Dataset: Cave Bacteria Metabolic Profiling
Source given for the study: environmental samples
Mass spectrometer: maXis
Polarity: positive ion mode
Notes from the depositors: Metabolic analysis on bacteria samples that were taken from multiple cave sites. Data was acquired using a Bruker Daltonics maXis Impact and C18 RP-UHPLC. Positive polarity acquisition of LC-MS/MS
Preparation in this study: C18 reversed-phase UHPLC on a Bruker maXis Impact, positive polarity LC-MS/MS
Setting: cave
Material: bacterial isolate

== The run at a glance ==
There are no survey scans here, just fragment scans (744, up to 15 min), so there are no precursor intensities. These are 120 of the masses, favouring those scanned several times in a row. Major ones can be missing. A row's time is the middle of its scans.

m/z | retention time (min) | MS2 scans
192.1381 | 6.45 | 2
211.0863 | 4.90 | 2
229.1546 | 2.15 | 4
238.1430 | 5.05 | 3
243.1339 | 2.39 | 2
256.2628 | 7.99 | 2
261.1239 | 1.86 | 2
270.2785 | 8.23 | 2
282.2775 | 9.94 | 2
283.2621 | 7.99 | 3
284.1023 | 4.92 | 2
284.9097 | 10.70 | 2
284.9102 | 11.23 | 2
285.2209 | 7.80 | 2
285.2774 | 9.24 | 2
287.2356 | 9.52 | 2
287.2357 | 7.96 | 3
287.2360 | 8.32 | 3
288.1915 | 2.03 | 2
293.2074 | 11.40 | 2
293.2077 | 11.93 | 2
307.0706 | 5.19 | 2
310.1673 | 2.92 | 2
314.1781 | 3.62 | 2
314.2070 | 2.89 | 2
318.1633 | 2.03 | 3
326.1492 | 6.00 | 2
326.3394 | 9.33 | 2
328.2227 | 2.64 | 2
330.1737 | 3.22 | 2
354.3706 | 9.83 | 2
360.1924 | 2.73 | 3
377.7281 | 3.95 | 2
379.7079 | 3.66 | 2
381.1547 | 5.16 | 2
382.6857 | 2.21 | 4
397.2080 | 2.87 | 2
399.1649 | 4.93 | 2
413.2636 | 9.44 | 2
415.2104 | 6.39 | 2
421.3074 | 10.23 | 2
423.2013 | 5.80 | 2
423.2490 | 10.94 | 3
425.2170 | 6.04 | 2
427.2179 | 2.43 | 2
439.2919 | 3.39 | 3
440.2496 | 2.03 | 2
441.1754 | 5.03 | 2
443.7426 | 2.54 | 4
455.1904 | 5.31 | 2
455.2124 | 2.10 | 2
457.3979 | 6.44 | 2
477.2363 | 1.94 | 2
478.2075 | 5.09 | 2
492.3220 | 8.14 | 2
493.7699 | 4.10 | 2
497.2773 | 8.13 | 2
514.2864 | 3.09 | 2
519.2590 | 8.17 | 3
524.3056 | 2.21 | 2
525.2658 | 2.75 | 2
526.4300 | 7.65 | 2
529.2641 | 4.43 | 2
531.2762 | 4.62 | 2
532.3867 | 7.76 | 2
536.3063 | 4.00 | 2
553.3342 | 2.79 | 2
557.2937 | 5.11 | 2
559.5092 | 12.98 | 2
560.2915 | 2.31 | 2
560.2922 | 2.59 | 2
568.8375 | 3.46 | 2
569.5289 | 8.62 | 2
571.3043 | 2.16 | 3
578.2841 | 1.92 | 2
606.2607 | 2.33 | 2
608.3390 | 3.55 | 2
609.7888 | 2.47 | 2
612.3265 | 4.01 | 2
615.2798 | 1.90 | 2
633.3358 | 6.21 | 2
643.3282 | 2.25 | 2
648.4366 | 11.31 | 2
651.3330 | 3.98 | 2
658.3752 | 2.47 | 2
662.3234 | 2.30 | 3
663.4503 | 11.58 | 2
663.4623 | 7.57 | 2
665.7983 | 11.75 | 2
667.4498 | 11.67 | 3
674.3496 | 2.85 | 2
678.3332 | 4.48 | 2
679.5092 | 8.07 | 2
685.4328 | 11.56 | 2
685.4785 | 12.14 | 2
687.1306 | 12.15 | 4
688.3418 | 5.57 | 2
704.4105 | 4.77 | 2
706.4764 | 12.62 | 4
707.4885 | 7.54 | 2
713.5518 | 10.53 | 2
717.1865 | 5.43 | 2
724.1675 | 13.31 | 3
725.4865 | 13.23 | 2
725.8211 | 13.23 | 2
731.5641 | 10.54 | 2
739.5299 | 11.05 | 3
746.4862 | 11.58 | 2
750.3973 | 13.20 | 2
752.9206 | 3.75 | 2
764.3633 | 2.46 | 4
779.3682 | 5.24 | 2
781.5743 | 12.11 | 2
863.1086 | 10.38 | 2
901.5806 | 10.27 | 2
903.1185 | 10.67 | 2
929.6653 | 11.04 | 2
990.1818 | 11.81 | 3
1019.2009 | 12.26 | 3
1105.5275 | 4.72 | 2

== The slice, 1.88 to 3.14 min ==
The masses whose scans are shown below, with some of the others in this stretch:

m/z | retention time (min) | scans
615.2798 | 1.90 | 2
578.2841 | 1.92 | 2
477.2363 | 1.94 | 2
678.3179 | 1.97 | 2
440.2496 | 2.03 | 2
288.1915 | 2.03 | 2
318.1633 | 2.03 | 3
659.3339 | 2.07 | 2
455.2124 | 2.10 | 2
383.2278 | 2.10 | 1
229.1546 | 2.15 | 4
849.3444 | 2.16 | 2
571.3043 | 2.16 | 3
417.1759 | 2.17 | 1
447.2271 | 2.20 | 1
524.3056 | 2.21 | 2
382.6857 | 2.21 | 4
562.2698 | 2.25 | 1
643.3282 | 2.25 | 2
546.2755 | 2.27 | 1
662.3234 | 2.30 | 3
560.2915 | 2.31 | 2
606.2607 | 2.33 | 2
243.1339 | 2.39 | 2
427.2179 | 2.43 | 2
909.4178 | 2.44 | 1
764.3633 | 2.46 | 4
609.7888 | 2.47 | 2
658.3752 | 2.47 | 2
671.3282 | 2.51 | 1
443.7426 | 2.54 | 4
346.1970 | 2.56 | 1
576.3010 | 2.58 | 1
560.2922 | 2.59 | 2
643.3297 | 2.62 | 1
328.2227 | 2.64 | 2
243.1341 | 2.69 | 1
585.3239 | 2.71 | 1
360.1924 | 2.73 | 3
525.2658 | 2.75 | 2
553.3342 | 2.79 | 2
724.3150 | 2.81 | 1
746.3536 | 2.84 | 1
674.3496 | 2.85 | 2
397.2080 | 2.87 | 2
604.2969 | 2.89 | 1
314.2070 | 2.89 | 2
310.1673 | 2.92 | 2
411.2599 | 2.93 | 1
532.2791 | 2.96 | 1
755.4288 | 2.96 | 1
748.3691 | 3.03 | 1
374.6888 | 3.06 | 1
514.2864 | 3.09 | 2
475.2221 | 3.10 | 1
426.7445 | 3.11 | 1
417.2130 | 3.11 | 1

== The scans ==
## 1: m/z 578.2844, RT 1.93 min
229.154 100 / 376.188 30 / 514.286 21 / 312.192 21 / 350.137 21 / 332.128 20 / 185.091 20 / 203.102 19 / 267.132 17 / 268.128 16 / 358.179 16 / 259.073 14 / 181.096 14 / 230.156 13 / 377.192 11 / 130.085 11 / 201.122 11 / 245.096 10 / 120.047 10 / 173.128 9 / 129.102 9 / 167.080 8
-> Ion C24H44N5O9S+, likely [M+H]+ of C24H43N5O9S; structure open. Estimated probability 0.84.
Fragment ions: 120.047 C4H10NOS+; 129.102 C6H13N2O+; 130.085 C6H12NO2+; 173.128 C8H17N2O2+; 181.096 C9H13N2O2+; 185.091 C8H13N2O3+; 203.102 C8H15N2O4+; 229.154 C11H21N2O3+; 332.128 C13H22N3O5S+

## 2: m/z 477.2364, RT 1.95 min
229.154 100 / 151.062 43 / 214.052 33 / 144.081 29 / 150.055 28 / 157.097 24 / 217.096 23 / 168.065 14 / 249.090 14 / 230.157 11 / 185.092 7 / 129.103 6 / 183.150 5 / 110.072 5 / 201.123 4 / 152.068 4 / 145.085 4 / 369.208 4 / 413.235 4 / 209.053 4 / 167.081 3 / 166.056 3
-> Ion C20H37N4O7S+, likely [M+H]+ of C20H36N4O7S; structure open. Estimated probability 0.86. Likely class: Polypeptides. This scan alone may not settle the call.
Candidates for C20H36N4O7S [M+H]+, with the chance of each: 0.07 CCC(C)C(NC(=O)C1CCCN1C(=O)C(CCS(C)=O)NC(=O)C(N)C(C)O)C(=O)O (in silico); 0.03 CC(C)CC(NC(=O)C1CCCN1C(=O)C(CCS(C)=O)NC(=O)C(N)C(C)O)C(=O)O (in silico); 0.90 something else
Fragment ions: 110.072 C5H8N3+; 129.103 C6H13N2O+; 144.081 C10H10N+; 150.055 C8H8NO2+; 157.097 C7H13N2O2+; 168.065 C8H10NO3+; 183.150 C10H19N2O+; 185.092 C8H13N2O3+; 201.123 C9H17N2O3+; 217.096 C12H13N2O2+; 229.154 C11H21N2O3+

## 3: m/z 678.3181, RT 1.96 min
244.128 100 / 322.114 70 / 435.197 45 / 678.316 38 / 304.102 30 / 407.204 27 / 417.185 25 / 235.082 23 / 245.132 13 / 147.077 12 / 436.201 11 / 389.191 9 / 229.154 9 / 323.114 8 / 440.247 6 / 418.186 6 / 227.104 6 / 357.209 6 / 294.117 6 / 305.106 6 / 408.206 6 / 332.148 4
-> Tentative composition C29H44N9O10+. Estimated probability 0.61.
Fragment ions: 147.077 C5H11N2O3+; 678.316 precursor

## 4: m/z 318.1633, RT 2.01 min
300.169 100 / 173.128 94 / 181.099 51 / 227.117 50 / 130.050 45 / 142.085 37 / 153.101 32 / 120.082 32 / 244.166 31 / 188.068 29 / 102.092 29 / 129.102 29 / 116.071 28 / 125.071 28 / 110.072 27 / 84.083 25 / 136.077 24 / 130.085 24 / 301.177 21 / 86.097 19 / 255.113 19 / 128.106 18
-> Small ions: 116.071 C5H10NO2+, 86.097 C5H12N+. Commonly read as 86.097 (leucine or isoleucine immonium), though other structures fit.

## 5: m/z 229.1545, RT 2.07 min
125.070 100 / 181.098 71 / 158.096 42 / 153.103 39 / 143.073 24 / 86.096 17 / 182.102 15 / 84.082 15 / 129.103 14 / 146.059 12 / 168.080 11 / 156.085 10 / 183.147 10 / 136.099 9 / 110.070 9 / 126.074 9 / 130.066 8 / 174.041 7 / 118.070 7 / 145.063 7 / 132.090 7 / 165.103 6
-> Tentative composition C11H21N2O3+. This scan alone may not settle the call. Estimated probability 0.76.
Fragment ions: 84.082 C5H10N+ loss of C6H11NO3; 86.096 C5H12N+ loss of C6H9NO3; 125.070 C6H9N2O+ loss of C5H12O2; 129.103 C6H13N2O+ loss of C5H8O2; 130.066 C9H8N+; 153.103 C8H13N2O+ loss of C3H8O2; 158.096 C11H12N+; 165.103 C9H13N2O+; 181.098 C9H13N2O2+

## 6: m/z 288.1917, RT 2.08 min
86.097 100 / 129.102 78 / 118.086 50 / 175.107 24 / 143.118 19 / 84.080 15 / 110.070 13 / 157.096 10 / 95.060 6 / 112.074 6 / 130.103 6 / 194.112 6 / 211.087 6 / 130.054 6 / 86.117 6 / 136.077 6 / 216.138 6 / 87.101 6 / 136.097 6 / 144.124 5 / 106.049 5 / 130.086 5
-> Ion C13H26N3O4+, likely [M+H]+ of C13H25N3O4; structure open. Estimated probability 0.90. Likely class: Polypeptides.
Candidates for C13H25N3O4 [M+H]+, with the chance of each: 0.13 Ile-Gly-Val, CCC(C)C(N)C(=O)NCC(=O)NC(C(=O)O)C(C)C; 0.11 Leu-Gly-Val, CC(C)CC(N)C(=O)NCC(=O)NC(C(=O)O)C(C)C; 0.76 something else
Fragment ions: 84.080 C5H10N+; 86.097 C5H12N+; 95.060 C5H7N2+ loss of C8H19NO4; 106.049 C3H8NO3+ loss of C10H18N2O; 110.070 C5H8N3+ loss of C8H18O4; 112.074 C6H10NO+ loss of C7H16N2O3; 118.086 C5H12NO2+ loss of C8H14N2O2; 129.102 C6H13N2O+ loss of C7H13NO3; 130.086 C6H12NO2+ loss of C7H14N2O2; 136.077 C8H10NO+; 136.097 C5H14NO3+ loss of C8H12N2O; 143.118 C7H15N2O+ loss of C6H11NO3; 157.096 C7H13N2O2+ loss of C6H13NO2; 175.107 C7H15N2O3+ loss of C6H11NO; 194.112 C6H16N3O4+ loss of C7H10

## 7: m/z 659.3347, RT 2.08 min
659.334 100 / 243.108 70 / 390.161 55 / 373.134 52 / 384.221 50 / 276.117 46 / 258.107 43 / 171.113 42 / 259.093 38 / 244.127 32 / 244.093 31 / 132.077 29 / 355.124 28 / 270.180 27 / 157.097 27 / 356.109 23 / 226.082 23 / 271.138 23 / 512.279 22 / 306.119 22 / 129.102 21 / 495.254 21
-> Ion C27H47N8O11+, likely [M+H]+ of C27H46N8O11; structure open. Estimated probability 0.87.
Candidates for C27H46N8O11 [M+H]+, with the chance of each: 0.16 CCC(C)C(N)C(=O)NCC(=O)NC(C(=O)NC(CC(N)=O)C(=O)NC(CCC(N)=O)C(=O)NC(CCC(=O)O)C(=O)O)C(C)C (in silico); 0.84 something else
Fragment ions: 129.102 C6H13N2O+; 132.077 C4H10N3O2+; 157.097 C7H13N2O2+; 171.113 C8H15N2O2+; 659.334 precursor

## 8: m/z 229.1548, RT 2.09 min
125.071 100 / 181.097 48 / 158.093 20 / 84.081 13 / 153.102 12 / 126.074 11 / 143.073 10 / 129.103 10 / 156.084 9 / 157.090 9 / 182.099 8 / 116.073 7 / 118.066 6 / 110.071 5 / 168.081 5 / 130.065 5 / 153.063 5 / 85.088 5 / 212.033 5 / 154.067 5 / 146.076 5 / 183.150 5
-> Tentative composition C11H21N2O3+. This scan alone may not settle the call. Estimated probability 0.76.
Fragment ions: 84.081 C5H10N+ loss of C6H11NO3; 118.066 C8H8N+; 125.071 C6H9N2O+ loss of C5H12O2; 129.103 C6H13N2O+ loss of C5H8O2; 130.065 C9H8N+; 153.102 C8H13N2O+ loss of C3H8O2; 181.097 C9H13N2O2+; 183.150 C10H19N2O+ loss of CH2O2

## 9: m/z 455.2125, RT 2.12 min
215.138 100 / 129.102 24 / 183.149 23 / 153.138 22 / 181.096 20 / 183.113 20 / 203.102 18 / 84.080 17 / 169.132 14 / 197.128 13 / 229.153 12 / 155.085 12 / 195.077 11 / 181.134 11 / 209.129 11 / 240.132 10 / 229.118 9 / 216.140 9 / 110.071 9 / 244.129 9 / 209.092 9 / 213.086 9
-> Ion C20H31N4O8+, likely [M+H]+ of C20H30N4O8; structure open. Estimated probability 0.87.
Candidates for C20H30N4O8 [M+H]+, with the chance of each: 0.16 CC(C)C(NC(=O)C1CCCN1C(=O)C(CCC(=O)O)NC(=O)C1CCC(=O)N1)C(=O)O (in silico); 0.84 something else
Fragment ions: 84.080 C5H10N+; 110.071 C5H8N3+; 129.102 C6H13N2O+; 153.138 C9H17N2+; 155.085 C12H11+; 169.132 C9H17N2O+; 181.096 C9H13N2O2+; 181.134 C10H17N2O+; 183.113 C9H15N2O2+; 183.149 C10H19N2O+; 195.077 C9H11N2O3+; 197.128 C10H17N2O2+; 203.102 C8H15N2O4+; 209.092 C10H13N2O3+; 209.129 C11H17N2O2+; 213.086 C9H13N2O4+; 215.138 C10H19N2O3+; 229.118 C10H17N2O4+; 229.153 C11H21N2O3+; 240.132 C11H18N3O3+; 244.129 C10H18N3O4+

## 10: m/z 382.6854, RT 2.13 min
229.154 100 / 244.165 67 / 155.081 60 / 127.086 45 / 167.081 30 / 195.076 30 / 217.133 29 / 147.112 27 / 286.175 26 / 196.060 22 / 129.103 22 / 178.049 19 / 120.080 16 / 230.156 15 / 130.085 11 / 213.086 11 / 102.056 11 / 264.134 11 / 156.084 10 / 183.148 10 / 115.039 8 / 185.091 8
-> Small ions: 102.056 C4H8NO2+.

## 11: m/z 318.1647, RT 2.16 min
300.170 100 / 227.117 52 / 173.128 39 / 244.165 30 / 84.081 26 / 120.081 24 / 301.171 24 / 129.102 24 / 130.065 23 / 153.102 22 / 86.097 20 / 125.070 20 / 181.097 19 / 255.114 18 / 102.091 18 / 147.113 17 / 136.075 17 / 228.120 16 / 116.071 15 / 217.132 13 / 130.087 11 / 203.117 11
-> Tentative composition C13H24N3O6+. This scan alone may not settle the call. Estimated probability 0.71.
Fragment ions: 84.081 C5H10N+; 86.097 C5H12N+; 102.091 C5H12NO+; 116.071 C5H10NO2+; 120.081 C8H10N+ loss of C5H14N2O6; 125.070 C6H9N2O+ loss of C7H15NO5; 129.102 C6H13N2O+ loss of C7H11NO5; 130.065 C9H8N+; 130.087 C6H12NO2+ loss of C7H12N2O4; 136.075 C8H10NO+ loss of C5H14N2O5; 147.113 C6H15N2O2+ loss of C7H9NO4; 153.102 C8H13N2O+ loss of C5H11NO5; 173.128 C8H17N2O2+ loss of C5H7NO4; 181.097 C9H13N2O2+ loss of C4H11NO4; 203.117 C12H15N2O+; 244.165 C11H22N3O3+ loss of C2H2O3

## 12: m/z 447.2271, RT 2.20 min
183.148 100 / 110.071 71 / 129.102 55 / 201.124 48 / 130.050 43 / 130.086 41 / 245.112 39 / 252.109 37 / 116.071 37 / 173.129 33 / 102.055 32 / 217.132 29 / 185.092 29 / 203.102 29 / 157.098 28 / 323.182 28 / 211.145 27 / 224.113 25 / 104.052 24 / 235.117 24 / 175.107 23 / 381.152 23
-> Ion C19H35N4O6S+, likely [M+H]+ of C19H34N4O6S; structure open. This scan alone may not settle the call. Estimated probability 0.87.
Fragment ions: 102.055 C4H8NO2+; 104.052 C4H10NS+; 110.071 C5H8N3+; 116.071 C5H10NO2+; 129.102 C6H13N2O+; 130.050 C5H8NO3+; 130.086 C6H12NO2+; 157.098 C7H13N2O2+; 173.129 C8H17N2O2+; 175.107 C7H15N2O3+; 183.148 C10H19N2O+; 185.092 C8H13N2O3+; 201.124 C9H17N2O3+; 203.102 C8H15N2O4+; 211.145 C11H19N2O2+; 323.182 C17H27N2O2S+ loss of C2H8N2O4

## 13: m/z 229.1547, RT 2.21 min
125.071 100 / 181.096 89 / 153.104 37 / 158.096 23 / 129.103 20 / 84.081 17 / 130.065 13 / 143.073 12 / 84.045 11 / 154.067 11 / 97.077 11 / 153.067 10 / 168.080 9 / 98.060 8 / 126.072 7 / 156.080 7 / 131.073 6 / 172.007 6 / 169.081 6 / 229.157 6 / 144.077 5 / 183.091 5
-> Tentative composition C11H21N2O3+. Estimated probability 0.78.
Fragment ions: 84.045 C4H6NO+ loss of C7H15NO2; 84.081 C5H10N+ loss of C6H11NO3; 97.077 C5H9N2+ loss of C6H12O3; 98.060 C5H8NO+ loss of C6H13NO2; 125.071 C6H9N2O+ loss of C5H12O2; 129.103 C6H13N2O+ loss of C5H8O2; 130.065 C9H8N+; 153.104 C8H13N2O+ loss of C3H8O2; 158.096 C11H12N+; 181.096 C9H13N2O2+; 229.157 precursor

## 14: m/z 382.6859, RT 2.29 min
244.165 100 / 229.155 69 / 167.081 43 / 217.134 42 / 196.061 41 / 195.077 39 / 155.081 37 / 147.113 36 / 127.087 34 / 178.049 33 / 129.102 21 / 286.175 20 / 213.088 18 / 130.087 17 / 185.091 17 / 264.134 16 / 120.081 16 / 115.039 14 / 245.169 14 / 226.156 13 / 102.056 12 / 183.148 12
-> Small ions: 102.056 C4H8NO2+.

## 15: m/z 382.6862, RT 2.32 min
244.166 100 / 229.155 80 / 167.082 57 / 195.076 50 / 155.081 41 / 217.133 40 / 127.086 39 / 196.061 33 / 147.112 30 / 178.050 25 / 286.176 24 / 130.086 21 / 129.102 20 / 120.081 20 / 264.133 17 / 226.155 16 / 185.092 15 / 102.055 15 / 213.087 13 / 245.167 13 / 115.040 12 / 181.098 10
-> Small ions: 102.055 C4H8NO2+.

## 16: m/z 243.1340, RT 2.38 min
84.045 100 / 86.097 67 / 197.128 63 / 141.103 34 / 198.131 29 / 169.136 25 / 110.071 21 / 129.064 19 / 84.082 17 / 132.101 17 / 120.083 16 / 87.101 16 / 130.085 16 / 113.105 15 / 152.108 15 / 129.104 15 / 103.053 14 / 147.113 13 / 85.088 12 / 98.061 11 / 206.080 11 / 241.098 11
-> Ion C11H19N2O4+, likely [M+H]+ of C11H18N2O4; structure open. Estimated probability 0.85. Likely class: Carboxylic acids and derivatives.
Candidates for C11H18N2O4 [M+H]+, with the chance of each: 0.20 Pyroglutamylleucine, CC(C)CC(NC(=O)C1CCC(=O)N1)C(=O)O; 0.04 2-[(5-oxopyrrolidine-2-carbonyl)amino]hexanoic acid, CCCCC(NC(=O)C1CCC(=O)N1)C(=O)O; 0.76 something else
Fragment ions: 84.045 C4H6NO+ loss of C7H13NO3; 84.082 C5H10N+ loss of C6H9NO4; 86.097 C5H12N+ loss of C6H7NO4; 98.061 C5H8NO+ loss of C6H11NO3; 103.053 C8H7+; 130.085 C6H12NO2+ loss of C5H7NO2; 132.101 C6H14NO2+ loss of C5H5NO2; 141.103 C7H13N2O+ loss of C4H6O3; 147.113 C6H15N2O2+ loss of C5H4O2; 152.108 C9H14NO+ loss of C2H5NO3; 169.136 C9H17N2O+ loss of C2H2O3; 197.128 C10H17N2O2+ loss of CH2O2

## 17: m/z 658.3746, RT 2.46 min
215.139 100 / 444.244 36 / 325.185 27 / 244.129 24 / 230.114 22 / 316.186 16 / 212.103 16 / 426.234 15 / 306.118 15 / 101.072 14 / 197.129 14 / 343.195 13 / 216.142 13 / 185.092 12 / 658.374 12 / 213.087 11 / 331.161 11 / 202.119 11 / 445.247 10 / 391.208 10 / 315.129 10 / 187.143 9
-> Ion C29H52N7O10+, likely [M+H]+ of C29H51N7O10; structure open. Estimated probability 0.91.
Fragment ions: 101.072 C4H9N2O+; 185.092 C8H13N2O3+; 197.129 C10H17N2O2+; 202.119 C8H16N3O3+; 212.103 C9H14N3O3+; 215.139 C10H19N2O3+; 658.374 precursor

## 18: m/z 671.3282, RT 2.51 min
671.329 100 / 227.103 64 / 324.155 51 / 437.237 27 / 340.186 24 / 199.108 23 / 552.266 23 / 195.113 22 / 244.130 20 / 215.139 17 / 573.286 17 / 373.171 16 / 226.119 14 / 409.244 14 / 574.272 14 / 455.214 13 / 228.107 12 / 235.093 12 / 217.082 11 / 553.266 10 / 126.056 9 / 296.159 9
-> Ion C29H47N6O12+, likely [M+H]+ of C29H46N6O12; structure open. Estimated probability 0.94. Likely class: Polypeptides.
Fragment ions: 126.056 C6H8NO2+; 195.113 C10H15N2O2+; 199.108 C9H15N2O3+; 215.139 C10H19N2O3+; 226.119 C10H16N3O3+; 244.130 C10H18N3O4+; 552.266 C25H38N5O9+ loss of C4H9NO3; 574.272 C24H40N5O11+ loss of C5H7NO; 671.329 precursor

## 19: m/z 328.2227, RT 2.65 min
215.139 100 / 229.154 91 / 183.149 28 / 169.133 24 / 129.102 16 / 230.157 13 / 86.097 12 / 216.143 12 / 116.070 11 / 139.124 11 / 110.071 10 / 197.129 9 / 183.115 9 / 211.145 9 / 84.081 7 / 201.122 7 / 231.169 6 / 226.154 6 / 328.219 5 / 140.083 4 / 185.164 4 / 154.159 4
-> Ion C16H30N3O4+, likely [M+H]+ of C16H29N3O4; structure open. Estimated probability 0.94.
Candidates for C16H29N3O4 [M+H]+, with the chance of each: 0.28 Ile-Pro-Val, CCC(C)C(N)C(=O)N1CCCC1C(=O)NC(C(=O)O)C(C)C; 0.14 Leu-Pro-Val, CC(C)CC(N)C(=O)N1CCCC1C(=O)NC(C(=O)O)C(C)C; 0.08 Diprotin B, CC(C)CC(NC(=O)C1CCCN1C(=O)C(N)C(C)C)C(=O)O; 0.06 CCC(C)C(NC(=O)C1CCCN1C(=O)C(N)C(C)C)C(=O)O; 0.44 something else
Fragment ions: 84.081 C5H10N+; 86.097 C5H12N+; 110.071 C5H8N3+; 116.070 C5H10NO2+; 129.102 C6H13N2O+ loss of C10H17NO3; 139.124 C8H15N2+ loss of C8H15NO4; 140.083 C6H10N3O+ loss of C10H20O3; 154.159 C10H20N+ loss of C6H10N2O4; 169.133 C9H17N2O+ loss of C7H13NO3; 183.115 C9H15N2O2+ loss of C7H15NO2; 183.149 C10H19N2O+ loss of C6H11NO3; 185.164 C10H21N2O+ loss of C6H9NO3; 197.129 C10H17N2O2+ loss of C6H13NO2; 201.122 C9H17N2O3+ loss of C7H13NO; 211.145 C11H19N2O2+ loss of C5H11NO2; 215.139 C10H19N2O3+ loss of C6H11NO; 226.154 C11H20N3O2+ loss of C5H10O2; 229.154 C11H21N2O3+ loss of C5H9NO; 231.169 C11H23N2O3+ loss of C5H7NO

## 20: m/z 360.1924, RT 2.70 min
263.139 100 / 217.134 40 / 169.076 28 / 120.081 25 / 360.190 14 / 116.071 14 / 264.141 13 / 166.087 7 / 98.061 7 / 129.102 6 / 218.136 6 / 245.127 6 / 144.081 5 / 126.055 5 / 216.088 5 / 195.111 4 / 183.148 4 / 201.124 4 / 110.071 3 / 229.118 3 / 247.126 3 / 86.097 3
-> [M+H]+ of C19H25N3O4; a weak lead is Pro-Phe-Pro, O=C(NC(Cc1ccccc1)C(=O)N1CCCC1C(=O)O)C1CCCN1 or something close to it. Estimated probability 0.51.
Candidates for C19H25N3O4 [M+H]+, with the chance of each: 0.37 Pro-Phe-Pro, O=C(NC(Cc1ccccc1)C(=O)N1CCCC1C(=O)O)C1CCCN1; 0.07 Phe-Pro-Pro, NC(Cc1ccccc1)C(=O)N1CCCC1C(=O)N1CCCC1C(=O)O; 0.03 Pro-Pro-Phe, O=C(O)C(Cc1ccccc1)NC(=O)C1CCCN1C(=O)C1CCCN1; 0.53 something else
Fragment ions: 98.061 C5H8NO+; 116.071 C5H10NO2+; 120.081 C8H10N+; 126.055 C6H8NO2+; 129.102 C6H13N2O+; 144.081 C10H10N+; 166.087 C9H12NO2+ loss of C10H14N2O2; 169.076 C11H9N2+ loss of C8H17NO4; 183.148 C10H19N2O+ loss of C9H7NO3; 195.111 C10H15N2O2+ loss of C9H11NO2; 217.134 C13H17N2O+ loss of C6H9NO3; 245.127 C14H17N2O2+ loss of C5H9NO2; 263.139 C14H19N2O3+ loss of C5H7NO; 360.190 precursor

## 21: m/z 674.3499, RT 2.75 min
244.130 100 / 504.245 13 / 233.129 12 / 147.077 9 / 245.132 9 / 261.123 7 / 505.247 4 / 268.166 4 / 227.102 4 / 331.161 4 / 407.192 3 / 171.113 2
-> [M+H]+ of C32H47N7O9; a weak lead is CC(N)C(=O)NC(C(=O)N1CCCC1C(=O)NC(Cc1ccc(O)cc1)C(=O)N1CCCC1C(=O)NC(CCC(N)=O)C(=O)O)C(C)C or something close to it. Estimated probability 0.50.
Fragment ions: 147.077 C5H11N2O3+; 233.129 C13H17N2O2+; 261.123 C14H17N2O3+; 268.166 C13H22N3O3+

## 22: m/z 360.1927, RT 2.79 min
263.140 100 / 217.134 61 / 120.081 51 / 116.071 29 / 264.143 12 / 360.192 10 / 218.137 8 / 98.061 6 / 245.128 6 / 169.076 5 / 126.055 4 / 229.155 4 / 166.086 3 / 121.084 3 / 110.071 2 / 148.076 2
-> [M+H]+ of C19H25N3O4; a weak lead is Pro-Pro-Phe, O=C(O)C(Cc1ccccc1)NC(=O)C1CCCN1C(=O)C1CCCN1 or something close to it. Estimated probability 0.55. Likely class: Polypeptides.
Fragment ions: 98.061 C5H8NO+; 116.071 C5H10NO2+; 120.081 C8H10N+; 169.076 C11H9N2+ loss of C8H17NO4; 217.134 C13H17N2O+ loss of C6H9NO3; 245.128 C14H17N2O2+ loss of C5H9NO2; 263.140 C14H19N2O3+ loss of C5H7NO; 360.192 precursor

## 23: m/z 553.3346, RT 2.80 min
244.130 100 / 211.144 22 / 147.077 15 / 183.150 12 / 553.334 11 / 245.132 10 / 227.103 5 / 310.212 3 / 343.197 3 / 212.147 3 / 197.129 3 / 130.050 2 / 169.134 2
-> [M+H]+ of C26H44N6O7; a weak lead is CC(C)CC(N)C(=O)N1CCCC1C(=O)NC(C(=O)N1CCCC1C(=O)NC(CCC(N)=O)C(=O)O)C(C)C or something close to it. Estimated probability 0.54.
Fragment ions: 147.077 C5H11N2O3+; 183.150 C10H19N2O+; 211.144 C11H19N2O2+; 244.130 C10H18N3O4+; 553.334 precursor

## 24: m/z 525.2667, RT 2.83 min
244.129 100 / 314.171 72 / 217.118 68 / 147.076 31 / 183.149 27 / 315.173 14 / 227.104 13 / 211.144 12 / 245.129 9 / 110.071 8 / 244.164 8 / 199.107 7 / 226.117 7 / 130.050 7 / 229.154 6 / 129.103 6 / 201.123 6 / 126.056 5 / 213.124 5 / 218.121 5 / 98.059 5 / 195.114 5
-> Ion C23H37N6O8+, likely [M+H]+ of C23H36N6O8; structure open. Estimated probability 0.84. Likely class: Polypeptides. This scan alone may not settle the call.
Fragment ions: 98.059 C5H8NO+; 110.071 C5H8N3+; 126.056 C6H8NO2+; 129.103 C6H13N2O+; 130.050 C5H8NO3+; 147.076 C5H11N2O3+; 183.149 C10H19N2O+; 195.114 C10H15N2O2+; 199.107 C9H15N2O3+; 201.123 C9H17N2O3+; 211.144 C11H19N2O2+; 213.124 C10H17N2O3+; 229.154 C11H21N2O3+; 244.129 C10H18N3O4+; 244.164 C11H22N3O3+; 245.129 C14H17N2O2+; 314.171 C14H24N3O5+

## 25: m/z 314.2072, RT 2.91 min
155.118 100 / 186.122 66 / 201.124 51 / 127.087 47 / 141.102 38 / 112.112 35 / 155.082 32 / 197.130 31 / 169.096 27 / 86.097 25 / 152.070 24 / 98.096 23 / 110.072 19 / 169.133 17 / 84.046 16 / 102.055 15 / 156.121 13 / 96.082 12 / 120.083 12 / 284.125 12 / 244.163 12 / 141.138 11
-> Composition C15H28N3O4+; not identified further. Estimated probability 0.97. Likely class: Carboxylic acids and derivatives. This scan alone may not settle the call.
Fragment ions: 84.046 C4H6NO+; 86.097 C5H12N+; 96.082 C6H10N+; 98.096 C6H12N+; 102.055 C4H8NO2+; 110.072 C5H8N3+; 112.112 C7H14N+; 127.087 C6H11N2O+ loss of C9H17NO3; 141.102 C7H13N2O+ loss of C8H15NO3; 141.138 C8H17N2+ loss of C7H11NO4; 152.070 C8H10NO2+ loss of C7H18N2O2; 155.082 C7H11N2O2+ loss of C8H17NO2; 155.118 C8H15N2O+ loss of C7H13NO3; 169.096 C8H13N2O2+ loss of C7H15NO2; 169.133 C9H17N2O+ loss of C6H11NO3; 186.122 C8H16N3O2+ loss of C7H12O2; 197.130 C10H17N2O2+ loss of C5H11NO2; 201.124 C9H17N2O3+ loss of C6H11NO

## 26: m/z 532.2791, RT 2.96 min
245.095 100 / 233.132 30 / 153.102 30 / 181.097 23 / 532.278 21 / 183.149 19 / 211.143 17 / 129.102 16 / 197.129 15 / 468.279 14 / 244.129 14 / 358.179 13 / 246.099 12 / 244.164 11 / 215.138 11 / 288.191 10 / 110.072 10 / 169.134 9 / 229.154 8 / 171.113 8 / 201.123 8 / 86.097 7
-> Small ions: 86.097 C5H12N+.

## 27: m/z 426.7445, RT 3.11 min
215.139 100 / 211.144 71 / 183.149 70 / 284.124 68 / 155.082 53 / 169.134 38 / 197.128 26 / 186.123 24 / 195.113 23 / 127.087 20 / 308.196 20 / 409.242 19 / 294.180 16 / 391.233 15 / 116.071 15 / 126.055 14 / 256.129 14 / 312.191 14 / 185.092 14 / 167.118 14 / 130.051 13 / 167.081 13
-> Small ions: 116.071 C5H10NO2+.

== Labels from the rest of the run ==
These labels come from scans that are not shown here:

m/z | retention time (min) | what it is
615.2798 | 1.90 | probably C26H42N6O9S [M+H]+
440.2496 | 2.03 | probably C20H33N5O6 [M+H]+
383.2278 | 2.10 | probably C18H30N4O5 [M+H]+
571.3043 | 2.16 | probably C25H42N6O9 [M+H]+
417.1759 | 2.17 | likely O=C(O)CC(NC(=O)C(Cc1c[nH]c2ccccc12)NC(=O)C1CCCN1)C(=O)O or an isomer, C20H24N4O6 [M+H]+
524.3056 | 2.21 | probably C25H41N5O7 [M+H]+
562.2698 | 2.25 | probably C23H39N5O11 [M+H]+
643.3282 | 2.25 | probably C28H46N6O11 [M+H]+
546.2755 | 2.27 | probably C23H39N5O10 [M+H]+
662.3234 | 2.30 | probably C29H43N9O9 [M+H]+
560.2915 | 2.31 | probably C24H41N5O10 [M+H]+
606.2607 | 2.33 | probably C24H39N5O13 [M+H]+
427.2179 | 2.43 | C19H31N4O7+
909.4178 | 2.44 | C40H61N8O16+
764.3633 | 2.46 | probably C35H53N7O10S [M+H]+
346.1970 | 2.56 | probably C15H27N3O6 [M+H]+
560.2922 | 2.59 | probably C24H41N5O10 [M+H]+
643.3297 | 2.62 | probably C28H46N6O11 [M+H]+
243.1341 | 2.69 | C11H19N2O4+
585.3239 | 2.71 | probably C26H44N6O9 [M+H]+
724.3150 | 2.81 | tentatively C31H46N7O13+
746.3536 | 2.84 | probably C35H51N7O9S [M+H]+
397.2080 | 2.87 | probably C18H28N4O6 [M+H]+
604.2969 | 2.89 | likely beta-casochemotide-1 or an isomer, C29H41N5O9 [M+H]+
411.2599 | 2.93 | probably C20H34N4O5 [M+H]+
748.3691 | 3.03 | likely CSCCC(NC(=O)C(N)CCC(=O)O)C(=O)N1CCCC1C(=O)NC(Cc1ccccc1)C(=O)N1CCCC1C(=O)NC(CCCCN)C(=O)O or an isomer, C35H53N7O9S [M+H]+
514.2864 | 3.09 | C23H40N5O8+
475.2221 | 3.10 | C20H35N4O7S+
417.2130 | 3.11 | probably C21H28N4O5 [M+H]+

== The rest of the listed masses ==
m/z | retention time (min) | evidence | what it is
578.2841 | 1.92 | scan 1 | probably C24H43N5O9S [M+H]+
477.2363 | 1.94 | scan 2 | probably C20H36N4O7S [M+H]+
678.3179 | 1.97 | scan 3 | tentatively C29H44N9O10+
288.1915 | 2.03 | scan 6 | probably C13H25N3O4 [M+H]+
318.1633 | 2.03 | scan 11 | tentatively C13H24N3O6+
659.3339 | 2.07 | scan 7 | probably C27H46N8O11 [M+H]+
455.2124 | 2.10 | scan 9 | probably C20H30N4O8 [M+H]+
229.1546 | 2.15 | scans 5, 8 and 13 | tentatively C11H21N2O3+
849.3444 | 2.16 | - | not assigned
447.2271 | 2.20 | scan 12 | probably C19H34N4O6S [M+H]+
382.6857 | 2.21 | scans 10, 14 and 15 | not assigned
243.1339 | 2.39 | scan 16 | probably C11H18N2O4 [M+H]+
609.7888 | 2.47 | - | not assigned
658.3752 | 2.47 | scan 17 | probably C29H51N7O10 [M+H]+
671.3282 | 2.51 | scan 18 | probably C29H46N6O12 [M+H]+
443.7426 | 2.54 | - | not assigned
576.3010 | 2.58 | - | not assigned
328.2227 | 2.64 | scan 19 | probably C16H29N3O4 [M+H]+
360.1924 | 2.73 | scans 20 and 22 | tentatively Pro-Phe-Pro or an isomer, C19H25N3O4 [M+H]+
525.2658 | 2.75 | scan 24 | probably C23H36N6O8 [M+H]+
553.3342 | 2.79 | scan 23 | tentatively CC(C)CC(N)C(=O)N1CCCC1C(=O)NC(C(=O)N1CCCC1C(=O)NC(CCC(N)=O)C(=O)O)C(C)C or an isomer, C26H44N6O7 [M+H]+
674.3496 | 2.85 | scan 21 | tentatively CC(N)C(=O)NC(C(=O)N1CCCC1C(=O)NC(Cc1ccc(O)cc1)C(=O)N1CCCC1C(=O)NC(CCC(N)=O)C(=O)O)C(C)C or an isomer, C32H47N7O9 [M+H]+
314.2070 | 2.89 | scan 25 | probably C15H28N3O4+
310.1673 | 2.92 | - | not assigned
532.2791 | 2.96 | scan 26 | not assigned
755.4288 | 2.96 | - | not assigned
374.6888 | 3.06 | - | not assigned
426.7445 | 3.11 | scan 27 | not assigned